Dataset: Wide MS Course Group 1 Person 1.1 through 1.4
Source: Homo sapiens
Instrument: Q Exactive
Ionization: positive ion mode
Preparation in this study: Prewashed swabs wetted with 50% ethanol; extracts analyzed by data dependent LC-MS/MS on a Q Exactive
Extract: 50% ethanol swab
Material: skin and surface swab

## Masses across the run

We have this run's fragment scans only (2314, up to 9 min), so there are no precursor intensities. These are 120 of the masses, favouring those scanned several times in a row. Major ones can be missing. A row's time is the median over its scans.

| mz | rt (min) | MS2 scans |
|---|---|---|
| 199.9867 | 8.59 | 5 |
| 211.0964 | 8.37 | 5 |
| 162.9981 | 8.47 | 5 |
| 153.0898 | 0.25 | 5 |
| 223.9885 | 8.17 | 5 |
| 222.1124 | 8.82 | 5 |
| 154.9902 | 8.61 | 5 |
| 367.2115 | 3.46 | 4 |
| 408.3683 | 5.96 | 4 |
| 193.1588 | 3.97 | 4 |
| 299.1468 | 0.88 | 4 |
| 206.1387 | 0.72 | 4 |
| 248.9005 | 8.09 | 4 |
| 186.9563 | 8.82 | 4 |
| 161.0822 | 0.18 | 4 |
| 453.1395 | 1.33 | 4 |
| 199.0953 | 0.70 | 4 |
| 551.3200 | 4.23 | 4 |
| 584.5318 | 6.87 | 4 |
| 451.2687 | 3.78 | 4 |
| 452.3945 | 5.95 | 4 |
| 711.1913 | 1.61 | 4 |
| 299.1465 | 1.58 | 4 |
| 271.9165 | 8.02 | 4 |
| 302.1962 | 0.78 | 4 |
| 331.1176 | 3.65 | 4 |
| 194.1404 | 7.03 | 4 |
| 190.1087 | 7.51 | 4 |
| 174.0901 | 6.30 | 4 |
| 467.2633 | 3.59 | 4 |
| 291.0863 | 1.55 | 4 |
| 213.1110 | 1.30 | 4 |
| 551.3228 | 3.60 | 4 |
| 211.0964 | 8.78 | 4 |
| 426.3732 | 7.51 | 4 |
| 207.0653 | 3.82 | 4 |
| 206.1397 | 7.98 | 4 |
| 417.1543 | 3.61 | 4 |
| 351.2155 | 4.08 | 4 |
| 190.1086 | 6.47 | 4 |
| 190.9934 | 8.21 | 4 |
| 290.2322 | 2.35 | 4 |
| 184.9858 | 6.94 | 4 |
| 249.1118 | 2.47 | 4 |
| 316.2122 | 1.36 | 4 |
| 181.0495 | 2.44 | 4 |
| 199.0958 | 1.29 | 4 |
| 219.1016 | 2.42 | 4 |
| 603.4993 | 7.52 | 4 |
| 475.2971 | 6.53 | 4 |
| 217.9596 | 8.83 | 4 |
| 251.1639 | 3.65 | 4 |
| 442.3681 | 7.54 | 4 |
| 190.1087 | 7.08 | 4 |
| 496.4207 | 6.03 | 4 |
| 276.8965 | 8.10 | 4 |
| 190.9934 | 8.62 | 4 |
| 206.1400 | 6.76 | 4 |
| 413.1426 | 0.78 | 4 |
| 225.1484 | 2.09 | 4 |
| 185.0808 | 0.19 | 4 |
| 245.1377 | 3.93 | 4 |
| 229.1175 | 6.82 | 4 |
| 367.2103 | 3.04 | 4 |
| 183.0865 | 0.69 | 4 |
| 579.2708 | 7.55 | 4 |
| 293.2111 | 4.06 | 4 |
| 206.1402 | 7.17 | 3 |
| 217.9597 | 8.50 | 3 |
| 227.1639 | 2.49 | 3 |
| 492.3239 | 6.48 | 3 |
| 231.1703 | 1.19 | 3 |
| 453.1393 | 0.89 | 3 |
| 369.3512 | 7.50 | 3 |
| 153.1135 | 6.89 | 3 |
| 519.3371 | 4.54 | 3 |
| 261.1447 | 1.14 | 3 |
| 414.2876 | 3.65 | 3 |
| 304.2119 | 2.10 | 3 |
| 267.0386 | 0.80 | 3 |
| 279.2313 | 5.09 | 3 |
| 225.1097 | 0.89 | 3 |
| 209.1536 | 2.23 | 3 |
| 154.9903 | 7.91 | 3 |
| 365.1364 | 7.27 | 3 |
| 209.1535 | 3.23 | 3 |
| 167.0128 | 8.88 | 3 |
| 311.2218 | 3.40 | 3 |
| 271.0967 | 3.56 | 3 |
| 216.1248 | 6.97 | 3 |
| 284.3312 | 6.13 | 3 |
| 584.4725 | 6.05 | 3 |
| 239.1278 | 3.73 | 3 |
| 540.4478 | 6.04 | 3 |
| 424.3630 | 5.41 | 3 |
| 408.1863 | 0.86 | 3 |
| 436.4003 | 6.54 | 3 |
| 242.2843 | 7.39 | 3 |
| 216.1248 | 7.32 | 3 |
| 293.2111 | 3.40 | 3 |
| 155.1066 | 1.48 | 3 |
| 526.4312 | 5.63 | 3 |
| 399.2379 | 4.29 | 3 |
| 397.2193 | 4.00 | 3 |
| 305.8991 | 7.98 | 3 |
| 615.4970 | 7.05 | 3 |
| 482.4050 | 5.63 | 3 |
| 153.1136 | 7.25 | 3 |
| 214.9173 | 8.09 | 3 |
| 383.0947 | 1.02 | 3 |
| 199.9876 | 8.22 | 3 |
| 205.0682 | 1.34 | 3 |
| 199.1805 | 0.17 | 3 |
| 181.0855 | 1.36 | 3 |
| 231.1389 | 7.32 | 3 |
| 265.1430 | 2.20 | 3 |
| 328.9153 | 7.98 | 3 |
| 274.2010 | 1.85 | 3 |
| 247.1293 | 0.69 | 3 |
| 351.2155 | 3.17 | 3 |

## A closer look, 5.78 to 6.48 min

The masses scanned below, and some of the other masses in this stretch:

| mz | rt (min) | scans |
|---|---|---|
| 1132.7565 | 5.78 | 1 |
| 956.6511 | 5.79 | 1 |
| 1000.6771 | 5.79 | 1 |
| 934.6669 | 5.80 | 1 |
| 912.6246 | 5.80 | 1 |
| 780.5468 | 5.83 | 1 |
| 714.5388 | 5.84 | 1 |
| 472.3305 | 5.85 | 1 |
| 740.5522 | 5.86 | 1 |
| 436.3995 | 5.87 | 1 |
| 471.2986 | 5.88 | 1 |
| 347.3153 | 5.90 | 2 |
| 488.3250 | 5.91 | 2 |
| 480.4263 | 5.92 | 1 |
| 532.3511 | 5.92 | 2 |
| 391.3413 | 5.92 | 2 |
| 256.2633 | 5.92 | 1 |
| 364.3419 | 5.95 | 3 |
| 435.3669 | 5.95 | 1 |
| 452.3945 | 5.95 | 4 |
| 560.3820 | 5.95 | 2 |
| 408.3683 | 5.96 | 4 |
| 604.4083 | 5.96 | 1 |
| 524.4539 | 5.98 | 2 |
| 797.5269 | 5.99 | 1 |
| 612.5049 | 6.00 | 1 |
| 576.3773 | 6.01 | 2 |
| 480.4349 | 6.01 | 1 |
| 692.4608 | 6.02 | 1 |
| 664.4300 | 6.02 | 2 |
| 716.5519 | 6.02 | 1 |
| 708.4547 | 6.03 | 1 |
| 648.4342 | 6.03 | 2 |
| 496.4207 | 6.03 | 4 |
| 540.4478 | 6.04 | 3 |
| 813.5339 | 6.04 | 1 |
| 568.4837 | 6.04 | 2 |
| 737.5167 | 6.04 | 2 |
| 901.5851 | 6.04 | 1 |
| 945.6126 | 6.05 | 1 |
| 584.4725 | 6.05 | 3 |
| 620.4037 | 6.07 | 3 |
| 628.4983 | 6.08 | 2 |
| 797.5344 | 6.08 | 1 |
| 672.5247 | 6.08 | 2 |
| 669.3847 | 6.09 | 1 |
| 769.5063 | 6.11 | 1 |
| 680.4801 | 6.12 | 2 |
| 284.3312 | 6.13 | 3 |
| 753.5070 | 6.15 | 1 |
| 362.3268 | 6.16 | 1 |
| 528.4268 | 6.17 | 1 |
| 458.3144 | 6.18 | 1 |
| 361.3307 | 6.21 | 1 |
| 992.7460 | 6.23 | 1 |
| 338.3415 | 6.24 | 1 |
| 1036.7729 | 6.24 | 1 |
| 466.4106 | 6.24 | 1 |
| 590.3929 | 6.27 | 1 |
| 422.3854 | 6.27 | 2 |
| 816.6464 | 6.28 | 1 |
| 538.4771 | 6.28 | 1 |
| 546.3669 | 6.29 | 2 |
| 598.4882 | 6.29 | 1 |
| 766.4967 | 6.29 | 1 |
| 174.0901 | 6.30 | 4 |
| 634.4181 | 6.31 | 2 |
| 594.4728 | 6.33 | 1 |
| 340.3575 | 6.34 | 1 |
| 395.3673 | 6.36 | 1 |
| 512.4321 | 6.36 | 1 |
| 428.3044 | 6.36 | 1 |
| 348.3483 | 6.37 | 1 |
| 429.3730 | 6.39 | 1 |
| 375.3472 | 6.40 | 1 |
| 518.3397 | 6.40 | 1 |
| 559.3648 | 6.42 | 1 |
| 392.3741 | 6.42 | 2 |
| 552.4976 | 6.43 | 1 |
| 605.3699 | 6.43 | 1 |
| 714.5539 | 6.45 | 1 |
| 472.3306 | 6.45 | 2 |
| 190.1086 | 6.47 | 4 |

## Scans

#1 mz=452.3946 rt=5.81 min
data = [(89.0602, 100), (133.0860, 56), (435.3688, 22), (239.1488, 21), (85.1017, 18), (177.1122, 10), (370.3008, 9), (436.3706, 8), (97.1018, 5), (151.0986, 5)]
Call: Tentatively CCCCCCCCCCCCCCOCCOCCOCCOCCOCCO or a related isomer (C24H50O6, [M+NH4]+). Class: Organooxygen compounds.
Peaks:
  85.1017: C6H13+
  97.1018: C7H13+
  239.1488: C10H23O6+
  435.3688: C24H51O6+ (loss of NH3)

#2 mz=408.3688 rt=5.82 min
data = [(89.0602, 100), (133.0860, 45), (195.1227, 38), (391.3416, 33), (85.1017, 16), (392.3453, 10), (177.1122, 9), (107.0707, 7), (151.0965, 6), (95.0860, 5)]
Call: Tentatively 2-[2-[2-(2-tetradecoxyethoxy)ethoxy]ethoxy]ethanol, CCCCCCCCCCCCCCOCCOCCOCCOCCO or a related isomer (C22H46O5, [M+NH4]+). Class: Organooxygen compounds.
Peaks:
  85.1017: C6H13+
  95.0860: C7H11+
  107.0707: C4H11O3+
  151.0965: C6H15O4+
  195.1227: C8H19O5+
  391.3416: C22H47O5+ (loss of NH3)

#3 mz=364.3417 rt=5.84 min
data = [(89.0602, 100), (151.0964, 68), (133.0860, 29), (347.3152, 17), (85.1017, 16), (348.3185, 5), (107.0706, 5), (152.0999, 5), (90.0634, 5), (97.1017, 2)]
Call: Tentatively 2-[2-(2-tetradecoxyethoxy)ethoxy]ethanol, CCCCCCCCCCCCCCOCCOCCOCCO or a related isomer (C20H42O4, [M+NH4]+). Class: Organooxygen compounds.
Peaks:
  85.1017: C6H13+
  107.0706: C4H11O3+
  151.0964: C6H15O4+
  347.3152: C20H43O4+ (loss of NH3)

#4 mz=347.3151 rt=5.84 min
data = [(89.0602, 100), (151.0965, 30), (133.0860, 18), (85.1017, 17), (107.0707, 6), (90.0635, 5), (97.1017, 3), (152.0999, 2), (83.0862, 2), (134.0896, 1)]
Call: Elutes with scan 3, and the two masses fit one molecule, C20H42O4, as [M+NH4]+ there and [M+H]+ here. That would make the ion C20H43O4+.
Peaks:
  85.1017: C6H13+
  107.0707: C4H11O3+
  151.0965: C6H15O4+ (loss of C14H28)

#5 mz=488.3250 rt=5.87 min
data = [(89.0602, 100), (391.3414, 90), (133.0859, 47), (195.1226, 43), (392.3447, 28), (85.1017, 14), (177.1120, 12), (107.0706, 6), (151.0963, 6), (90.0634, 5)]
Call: [M+NH4]+ of C22H46O8S; probably CCCCCCCCCCCCCCOCCOCCOCCOCCOS(=O)(=O)O or a near isomer.
Peaks:
  85.1017: C6H13+
  89.0602: C4H9O2+
  107.0706: C4H11O3+
  133.0859: C6H13O3+
  151.0963: C6H15O4+
  177.1120: C8H17O4+
  195.1226: C8H19O5+
  391.3414: C22H47O5+ (loss of H3NO3S)

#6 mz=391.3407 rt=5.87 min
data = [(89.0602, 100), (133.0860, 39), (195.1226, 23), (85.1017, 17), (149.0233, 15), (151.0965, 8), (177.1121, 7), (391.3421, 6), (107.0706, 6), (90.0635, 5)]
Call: Comes out with scan 2, and together they fit one molecule, C22H46O5, as [M+NH4]+ there and [M+H]+ here. The ion is then C22H47O5+.
Peaks:
  85.1017: C6H13+
  107.0706: C4H11O3+
  151.0965: C6H15O4+
  195.1226: C8H19O5+ (loss of C14H28)
  391.3421: C22H47O5+ precursor

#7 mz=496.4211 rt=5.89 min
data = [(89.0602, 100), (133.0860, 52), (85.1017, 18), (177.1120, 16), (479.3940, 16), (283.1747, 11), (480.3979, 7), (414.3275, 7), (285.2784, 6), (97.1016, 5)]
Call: Tentatively 3,6,9,12,15,18-Hexaoxadotriacontan-1-ol, CCCCCCCCCCCCCCOCCOCCOCCOCCOCCOCCO or a related isomer (C26H54O7, [M+NH4]+). Class: Organooxygen compounds.
Peaks:
  85.1017: C6H13+
  97.1016: C7H13+
  283.1747: C12H27O7+
  479.3940: C26H55O7+ (loss of NH3)

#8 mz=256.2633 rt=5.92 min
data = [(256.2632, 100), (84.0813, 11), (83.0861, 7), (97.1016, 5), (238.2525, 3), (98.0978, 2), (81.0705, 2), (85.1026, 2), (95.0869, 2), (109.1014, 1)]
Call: C16H34NO+; most likely C16H33NO as [M+H]+. No structure assigned.
Peaks:
  81.0705: C6H9+
  83.0861: C6H11+ (loss of C10H23NO)
  84.0813: C5H10N+ (loss of C11H24O)
  97.1016: C7H13+ (loss of C9H21NO)
  109.1014: C8H13+
  238.2525: C16H32N+ (loss of H2O)
  256.2632: C16H34NO+ precursor

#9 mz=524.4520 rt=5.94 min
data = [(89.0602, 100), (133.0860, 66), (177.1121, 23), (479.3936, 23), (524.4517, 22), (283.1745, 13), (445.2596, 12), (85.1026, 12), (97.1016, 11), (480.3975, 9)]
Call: C28H62NO7+; most likely C28H58O7 as [M+NH4]+. No structure assigned. Class: Organooxygen compounds.
Peaks:
  97.1016: C7H13+
  283.1745: C12H27O7+
  479.3936: C26H55O7+ (loss of C2H7N)
  524.4517: C28H62NO7+ precursor
Candidates for C28H58O7 [M+NH4]+, with the chance of each:
  CCCCCCCCCCCCCCCCOCCOCCOCCOCCOCCOCCO (0.44)
  something else (0.56)

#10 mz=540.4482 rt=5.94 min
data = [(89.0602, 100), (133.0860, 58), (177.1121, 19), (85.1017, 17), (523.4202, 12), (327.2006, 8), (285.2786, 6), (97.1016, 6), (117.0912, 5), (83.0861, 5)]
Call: Tentatively CCCCCCCCCCCCCCOCCOCCOCCOCCOCCOCCOCCO or a related isomer (C28H58O8, [M+NH4]+). Class: Organooxygen compounds.
Peaks:
  83.0861: C6H11+
  85.1017: C6H13+
  97.1016: C7H13+
  117.0912: C6H13O2+
  285.2786: C18H37O2+
  327.2006: C14H31O8+
  523.4202: C28H59O8+ (loss of NH3)

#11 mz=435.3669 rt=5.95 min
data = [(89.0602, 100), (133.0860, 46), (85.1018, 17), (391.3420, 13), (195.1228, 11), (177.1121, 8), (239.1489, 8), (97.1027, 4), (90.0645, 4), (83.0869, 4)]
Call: Appears at about the same time as scan 1, and the two masses fit one molecule, C24H50O6, as [M+NH4]+ there and [M+H]+ here. Tentatively CCCCCCCCCCCCCCOCCOCCOCCOCCOCCO or a related isomer (C24H50O6, [M+H]+).
Peaks:
  85.1018: C6H13+
  195.1228: C8H19O5+
  239.1489: C10H23O6+ (loss of C14H28)
  391.3420: C22H47O5+ (loss of C2H4O)

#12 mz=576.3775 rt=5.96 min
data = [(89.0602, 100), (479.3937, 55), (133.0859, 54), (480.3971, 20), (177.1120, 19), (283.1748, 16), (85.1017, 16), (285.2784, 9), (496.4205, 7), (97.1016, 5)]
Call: Tentatively CCCCCCCCCCCCCCOCCOCCOCCOCCOCCOCCOS(=O)(=O)O or a related isomer (C26H54O10S, [M+NH4]+). Class: Organic sulfuric acids and derivatives.
Peaks:
  85.1017: C6H13+
  89.0602: C4H9O2+
  97.1016: C7H13+
  133.0859: C6H13O3+
  177.1120: C8H17O4+
  283.1748: C12H27O7+
  285.2784: C18H37O2+
  479.3937: C26H55O7+ (loss of H3NO3S)

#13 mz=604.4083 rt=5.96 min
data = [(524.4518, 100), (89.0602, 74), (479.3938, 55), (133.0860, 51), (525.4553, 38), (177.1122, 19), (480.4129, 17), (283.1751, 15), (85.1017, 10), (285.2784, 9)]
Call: Ion formula probably C28H62NO10S+. This spectrum alone may not be enough to confirm it.
Peaks:
  85.1017: C6H13+
  89.0602: C4H9O2+
  133.0860: C6H13O3+
  177.1122: C8H17O4+
  283.1751: C12H27O7+
  285.2784: C18H37O2+
  479.3938: C26H55O7+ (loss of C2H7NO3S)
Candidates for C28H58O10S [M+NH4]+, with the chance of each:
  CCCCCCCCCCCCCCCCOCCOCCOCCOCCOCCOCCOS(=O)(=O)O (0.36)
  something else (0.64)

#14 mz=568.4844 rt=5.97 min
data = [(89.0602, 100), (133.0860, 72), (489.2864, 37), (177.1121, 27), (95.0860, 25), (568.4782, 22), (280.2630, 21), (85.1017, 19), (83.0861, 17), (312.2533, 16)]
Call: Small ions: 133.0860 C6H13O3+, 95.0860 C7H11+, 89.0602 C4H9O2+, 85.1017 C6H13+, 83.0861 C6H11+. Often a marker: 133.0860 (polyethylene glycol unit), 89.0602 (polyethylene glycol unit); isomers are possible.

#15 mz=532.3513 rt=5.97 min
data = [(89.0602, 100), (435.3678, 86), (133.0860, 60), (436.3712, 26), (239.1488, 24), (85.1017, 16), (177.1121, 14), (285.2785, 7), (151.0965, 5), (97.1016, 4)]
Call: Tentatively CCCCCCCCCCCCCCOCCOCCOCCOCCOCCOS(=O)(=O)O or a related isomer (C24H50O9S, [M+NH4]+). Class: Organic sulfuric acids and derivatives.
Peaks:
  85.1017: C6H13+
  89.0602: C4H9O2+
  97.1016: C7H13+
  133.0860: C6H13O3+
  151.0965: C6H15O4+
  177.1121: C8H17O4+
  239.1488: C10H23O6+
  285.2785: C18H37O2+
  435.3678: C24H51O6+ (loss of H3NO3S)

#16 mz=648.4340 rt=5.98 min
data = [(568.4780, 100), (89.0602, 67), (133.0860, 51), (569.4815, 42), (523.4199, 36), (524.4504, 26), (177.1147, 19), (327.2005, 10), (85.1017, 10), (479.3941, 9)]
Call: Mass differences fit SO3 to 568.4780. Small ions: 133.0860 C6H13O3+, 89.0602 C4H9O2+, 85.1017 C6H13+. Often a marker: 133.0860 (polyethylene glycol unit), 89.0602 (polyethylene glycol unit); isomers are possible.

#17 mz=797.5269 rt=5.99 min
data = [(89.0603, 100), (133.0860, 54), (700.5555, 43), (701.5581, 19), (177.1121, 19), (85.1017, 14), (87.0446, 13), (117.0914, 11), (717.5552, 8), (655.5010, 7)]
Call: Small ions: 133.0860 C6H13O3+, 117.0914 C6H13O2+, 89.0603 C4H9O2+, 87.0446 C4H7O2+, 85.1017 C6H13+. Often a marker: 133.0860 (polyethylene glycol unit), 89.0603 (polyethylene glycol unit); isomers are possible.

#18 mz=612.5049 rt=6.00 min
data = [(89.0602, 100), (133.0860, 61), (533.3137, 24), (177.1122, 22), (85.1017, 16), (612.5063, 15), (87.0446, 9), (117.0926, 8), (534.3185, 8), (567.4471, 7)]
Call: C32H70NO9+; most likely C32H66O9 as [M+NH4]+. No structure assigned. Class: Organooxygen compounds.
Peaks:
  85.1017: C6H13+
  87.0446: C4H7O2+
  567.4471: C30H63O9+ (loss of C2H7N)
  612.5063: C32H70NO9+ precursor
Candidates for C32H66O9 [M+NH4]+, with the chance of each:
  CCCCCCCCCCCCCCCCOCCOCCOCCOCCOCCOCCOCCOCCO (0.43)
  something else (0.57)

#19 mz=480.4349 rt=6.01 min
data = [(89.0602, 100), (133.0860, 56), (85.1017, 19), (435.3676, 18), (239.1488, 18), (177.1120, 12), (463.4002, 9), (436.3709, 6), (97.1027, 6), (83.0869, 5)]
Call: Small ions: 133.0860 C6H13O3+, 89.0602 C4H9O2+, 85.1017 C6H13+. Often a marker: 133.0860 (polyethylene glycol unit), 89.0602 (polyethylene glycol unit); isomers are possible.

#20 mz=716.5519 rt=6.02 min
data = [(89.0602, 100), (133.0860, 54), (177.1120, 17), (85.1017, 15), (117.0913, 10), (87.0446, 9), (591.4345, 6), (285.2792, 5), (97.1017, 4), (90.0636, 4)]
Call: Tentatively CCCCCCCCCCCCCCOCCOCCOCCOCCOCCOCCOCCOCCOCCOCCOCCO or a related isomer (C36H74O12, [M+NH4]+). Class: Organooxygen compounds.
Peaks:
  85.1017: C6H13+
  87.0446: C4H7O2+
  89.0602: C4H9O2+
  97.1017: C7H13+
  117.0913: C6H13O2+
  133.0860: C6H13O3+
  177.1120: C8H17O4+
  285.2792: C18H37O2+

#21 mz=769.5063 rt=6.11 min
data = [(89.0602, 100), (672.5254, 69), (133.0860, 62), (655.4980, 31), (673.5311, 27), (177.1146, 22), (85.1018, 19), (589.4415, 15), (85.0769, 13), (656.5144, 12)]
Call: Small ions: 133.0860 C6H13O3+, 89.0602 C4H9O2+, 85.1018 C6H13+. Often a marker: 133.0860 (polyethylene glycol unit), 89.0602 (polyethylene glycol unit); isomers are possible.

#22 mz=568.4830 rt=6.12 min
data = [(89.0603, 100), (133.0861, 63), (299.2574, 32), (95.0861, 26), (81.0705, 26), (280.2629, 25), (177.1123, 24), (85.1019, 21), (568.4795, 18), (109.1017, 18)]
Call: Small ions: 133.0861 C6H13O3+, 109.1017 C8H13+, 95.0861 C7H11+, 89.0603 C4H9O2+, 85.1019 C6H13+, 81.0705 C6H9+. Often a marker: 133.0861 (polyethylene glycol unit), 89.0603 (polyethylene glycol unit); isomers are possible.

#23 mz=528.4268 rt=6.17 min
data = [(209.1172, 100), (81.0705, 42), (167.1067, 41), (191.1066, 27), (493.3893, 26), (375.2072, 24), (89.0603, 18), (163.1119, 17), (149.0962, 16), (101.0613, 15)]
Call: C30H58NO6+; most likely C30H54O6 as [M+NH4]+. No structure assigned.
Peaks:
  81.0705: C6H9+
  149.0962: C10H13O+
  163.1119: C11H15O+
  167.1067: C10H15O2+
  191.1066: C12H15O2+
  209.1172: C12H17O3+
  493.3893: C30H53O5+ (loss of H2O + NH3)

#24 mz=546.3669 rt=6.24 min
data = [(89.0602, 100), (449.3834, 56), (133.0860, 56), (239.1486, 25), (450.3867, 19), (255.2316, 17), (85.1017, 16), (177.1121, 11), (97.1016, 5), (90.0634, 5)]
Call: C25H56NO9S+; most likely C25H52O9S as [M+NH4]+. No structure assigned.
Peaks:
  85.1017: C6H13+
  89.0602: C4H9O2+
  97.1016: C7H13+
  133.0860: C6H13O3+
  177.1121: C8H17O4+
  239.1486: C10H23O6+
  255.2316: C16H31O2+
  449.3834: C25H53O6+ (loss of H3NO3S)
Candidates for C25H52O9S [M+NH4]+, with the chance of each:
  CCCCCCCCCCCCCCCOCCOCCOCCOCCOCCOS(=O)(=O)O (0.47)
  something else (0.53)

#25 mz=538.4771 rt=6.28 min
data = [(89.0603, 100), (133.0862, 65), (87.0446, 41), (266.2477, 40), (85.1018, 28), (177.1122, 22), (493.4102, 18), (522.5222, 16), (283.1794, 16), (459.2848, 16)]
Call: Small ions: 133.0862 C6H13O3+, 89.0603 C4H9O2+, 87.0446 C4H7O2+, 85.1018 C6H13+. Often a marker: 133.0862 (polyethylene glycol unit), 89.0603 (polyethylene glycol unit); isomers are possible.

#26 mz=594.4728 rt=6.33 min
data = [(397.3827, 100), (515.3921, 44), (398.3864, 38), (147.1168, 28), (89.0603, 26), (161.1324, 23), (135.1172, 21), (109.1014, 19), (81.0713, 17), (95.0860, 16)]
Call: Tentatively Daucosterol, CCC(CCC(C)C1CCC2C3CC=C4CC(OC5OC(CO)C(O)C(O)C5O)CCC4(C)C3CCC12C)C(C)C or a related isomer (C35H60O6, [M+NH4]+). Class: Steroids and steroid derivatives.
Peaks:
  95.0860: C7H11+
  109.1014: C8H13+
  135.1172: C10H15+
  147.1168: C11H15+
  161.1324: C12H17+
  397.3827: C29H49+ (loss of C6H15NO6)
Candidates for C35H60O6 [M+NH4]+, with the chance of each:
  Daucosterol, CCC(CCC(C)C1CCC2C3CC=C4CC(OC5OC(CO)C(O)C(O)C5O)CCC4(C)C3CCC12C)C(C)C (0.07)
  COCCOCCOCCC(=O)OC1CCC2(C)C(=CCC3C2CCC2(C)C(C(C)CCCC(C)(C)O)CCC32)C1 (0.04)
  something else (0.89)

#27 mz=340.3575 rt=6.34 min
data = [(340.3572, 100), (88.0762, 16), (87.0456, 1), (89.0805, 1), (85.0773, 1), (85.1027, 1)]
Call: The ion is C22H46NO+.
Peaks:
  88.0762: C4H10NO+
  340.3572: C22H46NO+ precursor
Candidates for C22H45NO [M+H]+, with the chance of each:
  Docosanamide, CCCCCCCCCCCCCCCCCCCCCC(N)=O (0.26)
  4-octadecylmorpholine, CCCCCCCCCCCCCCCCCCN1CCOCC1 (0.05)
  4-(16-methylheptadecyl)morpholine, CC(C)CCCCCCCCCCCCCCCN1CCOCC1 (0.04)
  something else (0.65)

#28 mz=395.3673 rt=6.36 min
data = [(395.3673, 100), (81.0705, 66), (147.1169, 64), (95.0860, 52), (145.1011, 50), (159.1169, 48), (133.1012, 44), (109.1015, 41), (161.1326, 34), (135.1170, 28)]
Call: C29H47+; most likely C29H50O2 as [M+H-2H2O]+. No structure assigned. Class: Steroids and steroid derivatives.
Peaks:
  81.0705: C6H9+
  95.0860: C7H11+
  109.1015: C8H13+
  133.1012: C10H13+
  135.1170: C10H15+
  145.1011: C11H13+
  147.1169: C11H15+
  159.1169: C12H15+
  161.1326: C12H17+
  395.3673: C29H47+ precursor

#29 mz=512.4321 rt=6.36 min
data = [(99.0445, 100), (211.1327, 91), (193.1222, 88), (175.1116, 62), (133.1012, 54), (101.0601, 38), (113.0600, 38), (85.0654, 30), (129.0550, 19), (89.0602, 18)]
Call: C30H58NO5+; most likely C30H54O5 as [M+NH4]+. No structure assigned.
Peaks:
  85.0654: C5H9O+
  99.0445: C5H7O2+
  101.0601: C5H9O2+
  113.0600: C6H9O2+
  129.0550: C6H9O3+
  133.1012: C10H13+
  175.1116: C12H15O+
  193.1222: C12H17O2+
  211.1327: C12H19O3+

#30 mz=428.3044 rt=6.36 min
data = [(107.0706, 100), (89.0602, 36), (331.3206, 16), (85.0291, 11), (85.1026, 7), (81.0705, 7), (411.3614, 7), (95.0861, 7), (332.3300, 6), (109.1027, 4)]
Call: Tentatively 2-(2-hexadecoxyethoxy)ethyl hydrogen sulfate, CCCCCCCCCCCCCCCCOCCOCCOS(=O)(=O)O or a related isomer (C20H42O6S, [M+NH4]+). Class: Organic sulfuric acids and derivatives.
Peaks:
  81.0705: C6H9+
  85.0291: C4H5O2+
  89.0602: C4H9O2+
  95.0861: C7H11+
  107.0706: C4H11O3+
  331.3206: C20H43O3+ (loss of H3NO3S)

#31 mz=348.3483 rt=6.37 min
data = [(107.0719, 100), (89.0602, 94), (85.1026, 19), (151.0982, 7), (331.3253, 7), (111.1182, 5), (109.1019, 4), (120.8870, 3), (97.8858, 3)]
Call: Small ions: 89.0602 C4H9O2+. Often a marker: 89.0602 (polyethylene glycol unit); isomers are possible.

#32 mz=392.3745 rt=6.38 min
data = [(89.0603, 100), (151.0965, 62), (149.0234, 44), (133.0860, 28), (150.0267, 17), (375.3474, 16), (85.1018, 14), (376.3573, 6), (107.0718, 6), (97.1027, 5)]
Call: Ion formula probably C22H50NO4+.
Peaks:
  85.1018: C6H13+
  151.0965: C6H15O4+
  375.3474: C22H47O4+ (loss of NH3)
Candidates for C22H46O4 [M+NH4]+, with the chance of each:
  2-[2-(2-hexadecoxyethoxy)ethoxy]ethanol, CCCCCCCCCCCCCCCCOCCOCCOCCO (0.41)
  something else (0.59)

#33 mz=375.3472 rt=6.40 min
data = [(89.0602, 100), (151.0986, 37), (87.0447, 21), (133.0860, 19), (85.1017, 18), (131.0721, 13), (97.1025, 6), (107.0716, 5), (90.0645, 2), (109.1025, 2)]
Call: Ion formula probably C22H47O4+. Another ion of the same compound would help confirm this.
Peaks:
  85.1017: C6H13+
  87.0447: C4H7O2+

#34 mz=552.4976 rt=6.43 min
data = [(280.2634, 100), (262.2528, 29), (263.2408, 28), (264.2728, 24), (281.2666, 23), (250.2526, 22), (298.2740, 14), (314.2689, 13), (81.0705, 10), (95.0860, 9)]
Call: Ion formula probably C34H66NO4+.
Peaks:
  81.0705: C6H9+
  95.0860: C7H11+
  250.2526: C17H32N+
  262.2528: C18H32N+
  280.2634: C18H34NO+
  298.2740: C18H36NO2+
  314.2689: C18H36NO3+

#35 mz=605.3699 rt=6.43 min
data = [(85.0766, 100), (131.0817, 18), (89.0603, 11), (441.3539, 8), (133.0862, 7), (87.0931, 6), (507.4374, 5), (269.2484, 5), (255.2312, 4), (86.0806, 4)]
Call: Small ions: 133.0862 C6H13O3+, 131.0817 C5H11N2O2+, 89.0603 C4H9O2+, 85.0766 C4H9N2+.

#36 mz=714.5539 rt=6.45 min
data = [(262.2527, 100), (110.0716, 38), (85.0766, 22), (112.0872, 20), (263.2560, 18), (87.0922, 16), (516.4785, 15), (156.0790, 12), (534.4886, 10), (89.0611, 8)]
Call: Small ions: 112.0872 C5H10N3+, 110.0716 C5H8N3+, 87.0922 C4H11N2+, 85.0766 C4H9N2+. Often a marker: 110.0716 (histidine immonium); isomers are possible.

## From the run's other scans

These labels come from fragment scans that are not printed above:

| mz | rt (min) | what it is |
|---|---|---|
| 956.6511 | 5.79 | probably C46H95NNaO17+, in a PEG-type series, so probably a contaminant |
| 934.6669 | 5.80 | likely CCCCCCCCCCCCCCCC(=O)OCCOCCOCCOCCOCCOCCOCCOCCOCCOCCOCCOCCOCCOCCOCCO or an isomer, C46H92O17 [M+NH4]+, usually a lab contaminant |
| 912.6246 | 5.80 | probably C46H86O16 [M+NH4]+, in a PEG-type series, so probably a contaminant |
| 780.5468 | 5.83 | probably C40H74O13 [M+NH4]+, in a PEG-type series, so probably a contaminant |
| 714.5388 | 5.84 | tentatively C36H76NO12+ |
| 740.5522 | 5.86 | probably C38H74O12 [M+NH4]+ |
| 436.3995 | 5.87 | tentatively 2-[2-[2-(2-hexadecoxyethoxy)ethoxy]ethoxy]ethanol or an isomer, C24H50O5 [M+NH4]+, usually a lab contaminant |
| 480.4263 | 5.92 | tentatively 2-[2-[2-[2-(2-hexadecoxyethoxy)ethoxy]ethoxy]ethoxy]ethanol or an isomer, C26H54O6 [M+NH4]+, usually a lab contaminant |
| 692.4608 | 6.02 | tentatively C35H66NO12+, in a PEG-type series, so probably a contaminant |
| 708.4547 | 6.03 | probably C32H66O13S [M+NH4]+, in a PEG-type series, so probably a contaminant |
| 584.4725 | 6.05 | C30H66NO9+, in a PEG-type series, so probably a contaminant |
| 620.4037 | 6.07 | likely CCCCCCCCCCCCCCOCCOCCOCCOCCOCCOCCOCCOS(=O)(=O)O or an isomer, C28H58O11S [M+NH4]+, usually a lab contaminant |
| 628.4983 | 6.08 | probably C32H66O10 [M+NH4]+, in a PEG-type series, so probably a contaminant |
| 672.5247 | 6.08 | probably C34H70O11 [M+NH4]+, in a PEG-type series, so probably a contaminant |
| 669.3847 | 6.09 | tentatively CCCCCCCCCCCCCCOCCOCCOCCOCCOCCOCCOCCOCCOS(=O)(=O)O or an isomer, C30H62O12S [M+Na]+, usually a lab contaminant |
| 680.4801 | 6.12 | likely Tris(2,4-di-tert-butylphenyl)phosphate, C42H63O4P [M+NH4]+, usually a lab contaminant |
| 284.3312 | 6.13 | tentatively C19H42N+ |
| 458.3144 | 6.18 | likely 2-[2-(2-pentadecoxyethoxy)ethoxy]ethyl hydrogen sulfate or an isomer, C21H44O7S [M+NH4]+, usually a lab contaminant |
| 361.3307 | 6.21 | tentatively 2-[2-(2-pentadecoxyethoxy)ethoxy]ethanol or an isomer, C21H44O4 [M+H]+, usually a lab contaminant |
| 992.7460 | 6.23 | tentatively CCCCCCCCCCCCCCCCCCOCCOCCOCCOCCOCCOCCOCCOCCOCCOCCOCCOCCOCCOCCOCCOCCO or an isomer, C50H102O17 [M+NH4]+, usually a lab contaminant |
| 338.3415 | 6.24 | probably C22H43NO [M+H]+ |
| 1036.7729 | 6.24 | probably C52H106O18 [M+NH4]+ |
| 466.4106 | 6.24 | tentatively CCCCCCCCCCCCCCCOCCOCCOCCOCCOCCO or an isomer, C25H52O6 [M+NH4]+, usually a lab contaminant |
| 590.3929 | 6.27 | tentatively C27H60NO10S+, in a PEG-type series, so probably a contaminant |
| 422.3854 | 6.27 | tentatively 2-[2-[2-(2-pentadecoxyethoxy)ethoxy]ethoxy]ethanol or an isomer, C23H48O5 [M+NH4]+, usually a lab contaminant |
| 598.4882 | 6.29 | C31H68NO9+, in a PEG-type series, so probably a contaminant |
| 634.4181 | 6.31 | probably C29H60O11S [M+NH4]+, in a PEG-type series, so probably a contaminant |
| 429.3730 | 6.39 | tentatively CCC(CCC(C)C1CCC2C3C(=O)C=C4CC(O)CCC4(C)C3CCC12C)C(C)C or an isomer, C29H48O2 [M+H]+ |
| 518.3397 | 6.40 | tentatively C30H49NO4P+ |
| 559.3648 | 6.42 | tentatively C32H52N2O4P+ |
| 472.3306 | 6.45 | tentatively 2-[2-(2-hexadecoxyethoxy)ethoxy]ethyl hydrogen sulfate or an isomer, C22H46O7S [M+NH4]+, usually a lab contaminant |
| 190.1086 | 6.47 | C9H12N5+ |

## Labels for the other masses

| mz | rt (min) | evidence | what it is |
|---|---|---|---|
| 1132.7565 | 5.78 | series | likely an ethoxylated polymer, one of a series with steps of C2H4O |
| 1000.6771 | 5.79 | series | likely an ethoxylated polymer, one of a series with steps of C2H4O |
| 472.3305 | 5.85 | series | likely an ethoxylated polymer, one of a series with steps of C2H4O |
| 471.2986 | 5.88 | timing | probably [M+H]+ of the molecule that gives 488.3250 (likely CCCCCCCCCCCCCCOCCOCCOCCOCCOS(=O)(=O)O or an isomer), usually a lab contaminant |
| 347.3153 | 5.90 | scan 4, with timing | probably [M+H]+ of the molecule that gives 364.3419 (tentatively 2-[2-(2-tetradecoxyethoxy)ethoxy]ethanol or an isomer), usually a lab contaminant |
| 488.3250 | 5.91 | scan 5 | likely CCCCCCCCCCCCCCOCCOCCOCCOCCOS(=O)(=O)O or an isomer, C22H46O8S [M+NH4]+, usually a lab contaminant |
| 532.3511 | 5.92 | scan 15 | tentatively CCCCCCCCCCCCCCOCCOCCOCCOCCOCCOS(=O)(=O)O or an isomer, C24H50O9S [M+NH4]+, usually a lab contaminant |
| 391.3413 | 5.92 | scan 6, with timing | probably [M+H]+ of the molecule that gives 408.3683 (C22H46O5), usually a lab contaminant |
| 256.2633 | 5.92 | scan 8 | probably C16H33NO [M+H]+ |
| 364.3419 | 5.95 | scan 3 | tentatively 2-[2-(2-tetradecoxyethoxy)ethoxy]ethanol or an isomer, C20H42O4 [M+NH4]+, usually a lab contaminant |
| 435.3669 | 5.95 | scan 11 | tentatively CCCCCCCCCCCCCCOCCOCCOCCOCCOCCO or an isomer, C24H50O6 [M+H]+, usually a lab contaminant |
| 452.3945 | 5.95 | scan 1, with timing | probably [M+NH4]+ of the molecule that gives 435.3669 (tentatively CCCCCCCCCCCCCCOCCOCCOCCOCCOCCO or an isomer), usually a lab contaminant |
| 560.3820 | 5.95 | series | likely an ethoxylated polymer, one of a series with steps of C2H4O |
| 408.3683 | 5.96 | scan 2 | tentatively 2-[2-[2-(2-tetradecoxyethoxy)ethoxy]ethoxy]ethanol or an isomer, C22H46O5 [M+NH4]+, usually a lab contaminant |
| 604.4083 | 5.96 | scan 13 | tentatively C28H62NO10S+, in a PEG-type series, so probably a contaminant |
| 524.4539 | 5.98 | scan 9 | probably C28H58O7 [M+NH4]+ |
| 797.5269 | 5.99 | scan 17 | unlabelled |
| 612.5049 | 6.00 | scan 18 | probably C32H66O9 [M+NH4]+ |
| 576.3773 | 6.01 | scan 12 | tentatively CCCCCCCCCCCCCCOCCOCCOCCOCCOCCOCCOS(=O)(=O)O or an isomer, C26H54O10S [M+NH4]+, usually a lab contaminant |
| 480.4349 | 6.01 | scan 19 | unlabelled |
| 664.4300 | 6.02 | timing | probably [M+NH4]+ of the molecule that gives 669.3847 (C30H62O12S), usually a lab contaminant |
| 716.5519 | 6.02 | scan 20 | tentatively CCCCCCCCCCCCCCOCCOCCOCCOCCOCCOCCOCCOCCOCCOCCOCCO or an isomer, C36H74O12 [M+NH4]+, usually a lab contaminant |
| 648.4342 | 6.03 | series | likely an ethoxylated polymer, one of a series with steps of C2H4O |
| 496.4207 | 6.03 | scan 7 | tentatively 3,6,9,12,15,18-Hexaoxadotriacontan-1-ol or an isomer, C26H54O7 [M+NH4]+, usually a lab contaminant |
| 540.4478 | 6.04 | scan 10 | tentatively CCCCCCCCCCCCCCOCCOCCOCCOCCOCCOCCOCCO or an isomer, C28H58O8 [M+NH4]+, usually a lab contaminant |
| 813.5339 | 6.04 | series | likely an ethoxylated polymer, one of a series with steps of C2H4O |
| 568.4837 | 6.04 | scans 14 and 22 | unlabelled |
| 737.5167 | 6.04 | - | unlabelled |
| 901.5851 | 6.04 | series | likely an ethoxylated polymer, one of a series with steps of C2H4O |
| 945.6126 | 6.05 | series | likely an ethoxylated polymer, one of a series with steps of C2H4O |
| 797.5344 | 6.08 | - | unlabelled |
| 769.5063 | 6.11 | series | likely an ethoxylated polymer, one of a series with steps of C2H4O |
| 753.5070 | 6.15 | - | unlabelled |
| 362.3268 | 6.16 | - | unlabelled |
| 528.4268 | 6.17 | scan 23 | probably C30H54O6 [M+NH4]+ |
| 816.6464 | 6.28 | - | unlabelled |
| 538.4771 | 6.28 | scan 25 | unlabelled |
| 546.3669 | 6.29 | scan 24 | probably C25H52O9S [M+NH4]+, in a PEG-type series, so probably a contaminant |
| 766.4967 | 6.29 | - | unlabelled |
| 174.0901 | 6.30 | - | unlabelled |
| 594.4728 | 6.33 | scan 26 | tentatively Daucosterol or an isomer, C35H60O6 [M+NH4]+ |
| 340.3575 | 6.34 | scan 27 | C22H46NO+ |
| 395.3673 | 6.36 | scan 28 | probably C29H50O2 [M+H-2H2O]+ |
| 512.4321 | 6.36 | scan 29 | probably C30H54O5 [M+NH4]+ |
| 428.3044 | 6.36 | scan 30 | tentatively 2-(2-hexadecoxyethoxy)ethyl hydrogen sulfate or an isomer, C20H42O6S [M+NH4]+, usually a lab contaminant |
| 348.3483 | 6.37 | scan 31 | unlabelled |
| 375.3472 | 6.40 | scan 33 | tentatively C22H47O4+ |
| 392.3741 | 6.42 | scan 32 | tentatively C22H50NO4+ |
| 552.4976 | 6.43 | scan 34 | tentatively C34H66NO4+ |
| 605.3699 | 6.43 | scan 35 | unlabelled |
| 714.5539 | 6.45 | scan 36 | unlabelled |

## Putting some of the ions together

- At 5.91 min, 2 masses probably come from one molecule, likely CCCCCCCCCCCCCCOCCOCCOCCOCCOS(=O)(=O)O or an isomer (C22H46O8S), usually a lab contaminant: 488.3250 [M+NH4]+ and 471.2986 [M+H]+.
- At 5.95 min, 2 masses probably come from one molecule, tentatively 2-[2-(2-tetradecoxyethoxy)ethoxy]ethanol or an isomer (C20H42O4), usually a lab contaminant: 364.3419 [M+NH4]+ and 347.3153 [M+H]+.
- At 5.95 min, 2 masses probably come from one molecule, tentatively CCCCCCCCCCCCCCOCCOCCOCCOCCOCCO or an isomer (C24H50O6), usually a lab contaminant: 435.3669 [M+H]+ and 452.3945 [M+NH4]+.
- At 5.96 min, 2 masses probably come from one molecule, tentatively 2-[2-[2-(2-tetradecoxyethoxy)ethoxy]ethoxy]ethanol or an isomer (C22H46O5), usually a lab contaminant: 408.3683 [M+NH4]+ and 391.3413 [M+H]+.
- At 6.09 min, 2 masses probably come from one molecule, tentatively CCCCCCCCCCCCCCOCCOCCOCCOCCOCCOCCOCCOCCOS(=O)(=O)O or an isomer (C30H62O12S), usually a lab contaminant: 669.3847 [M+Na]+ and 664.4300 [M+NH4]+.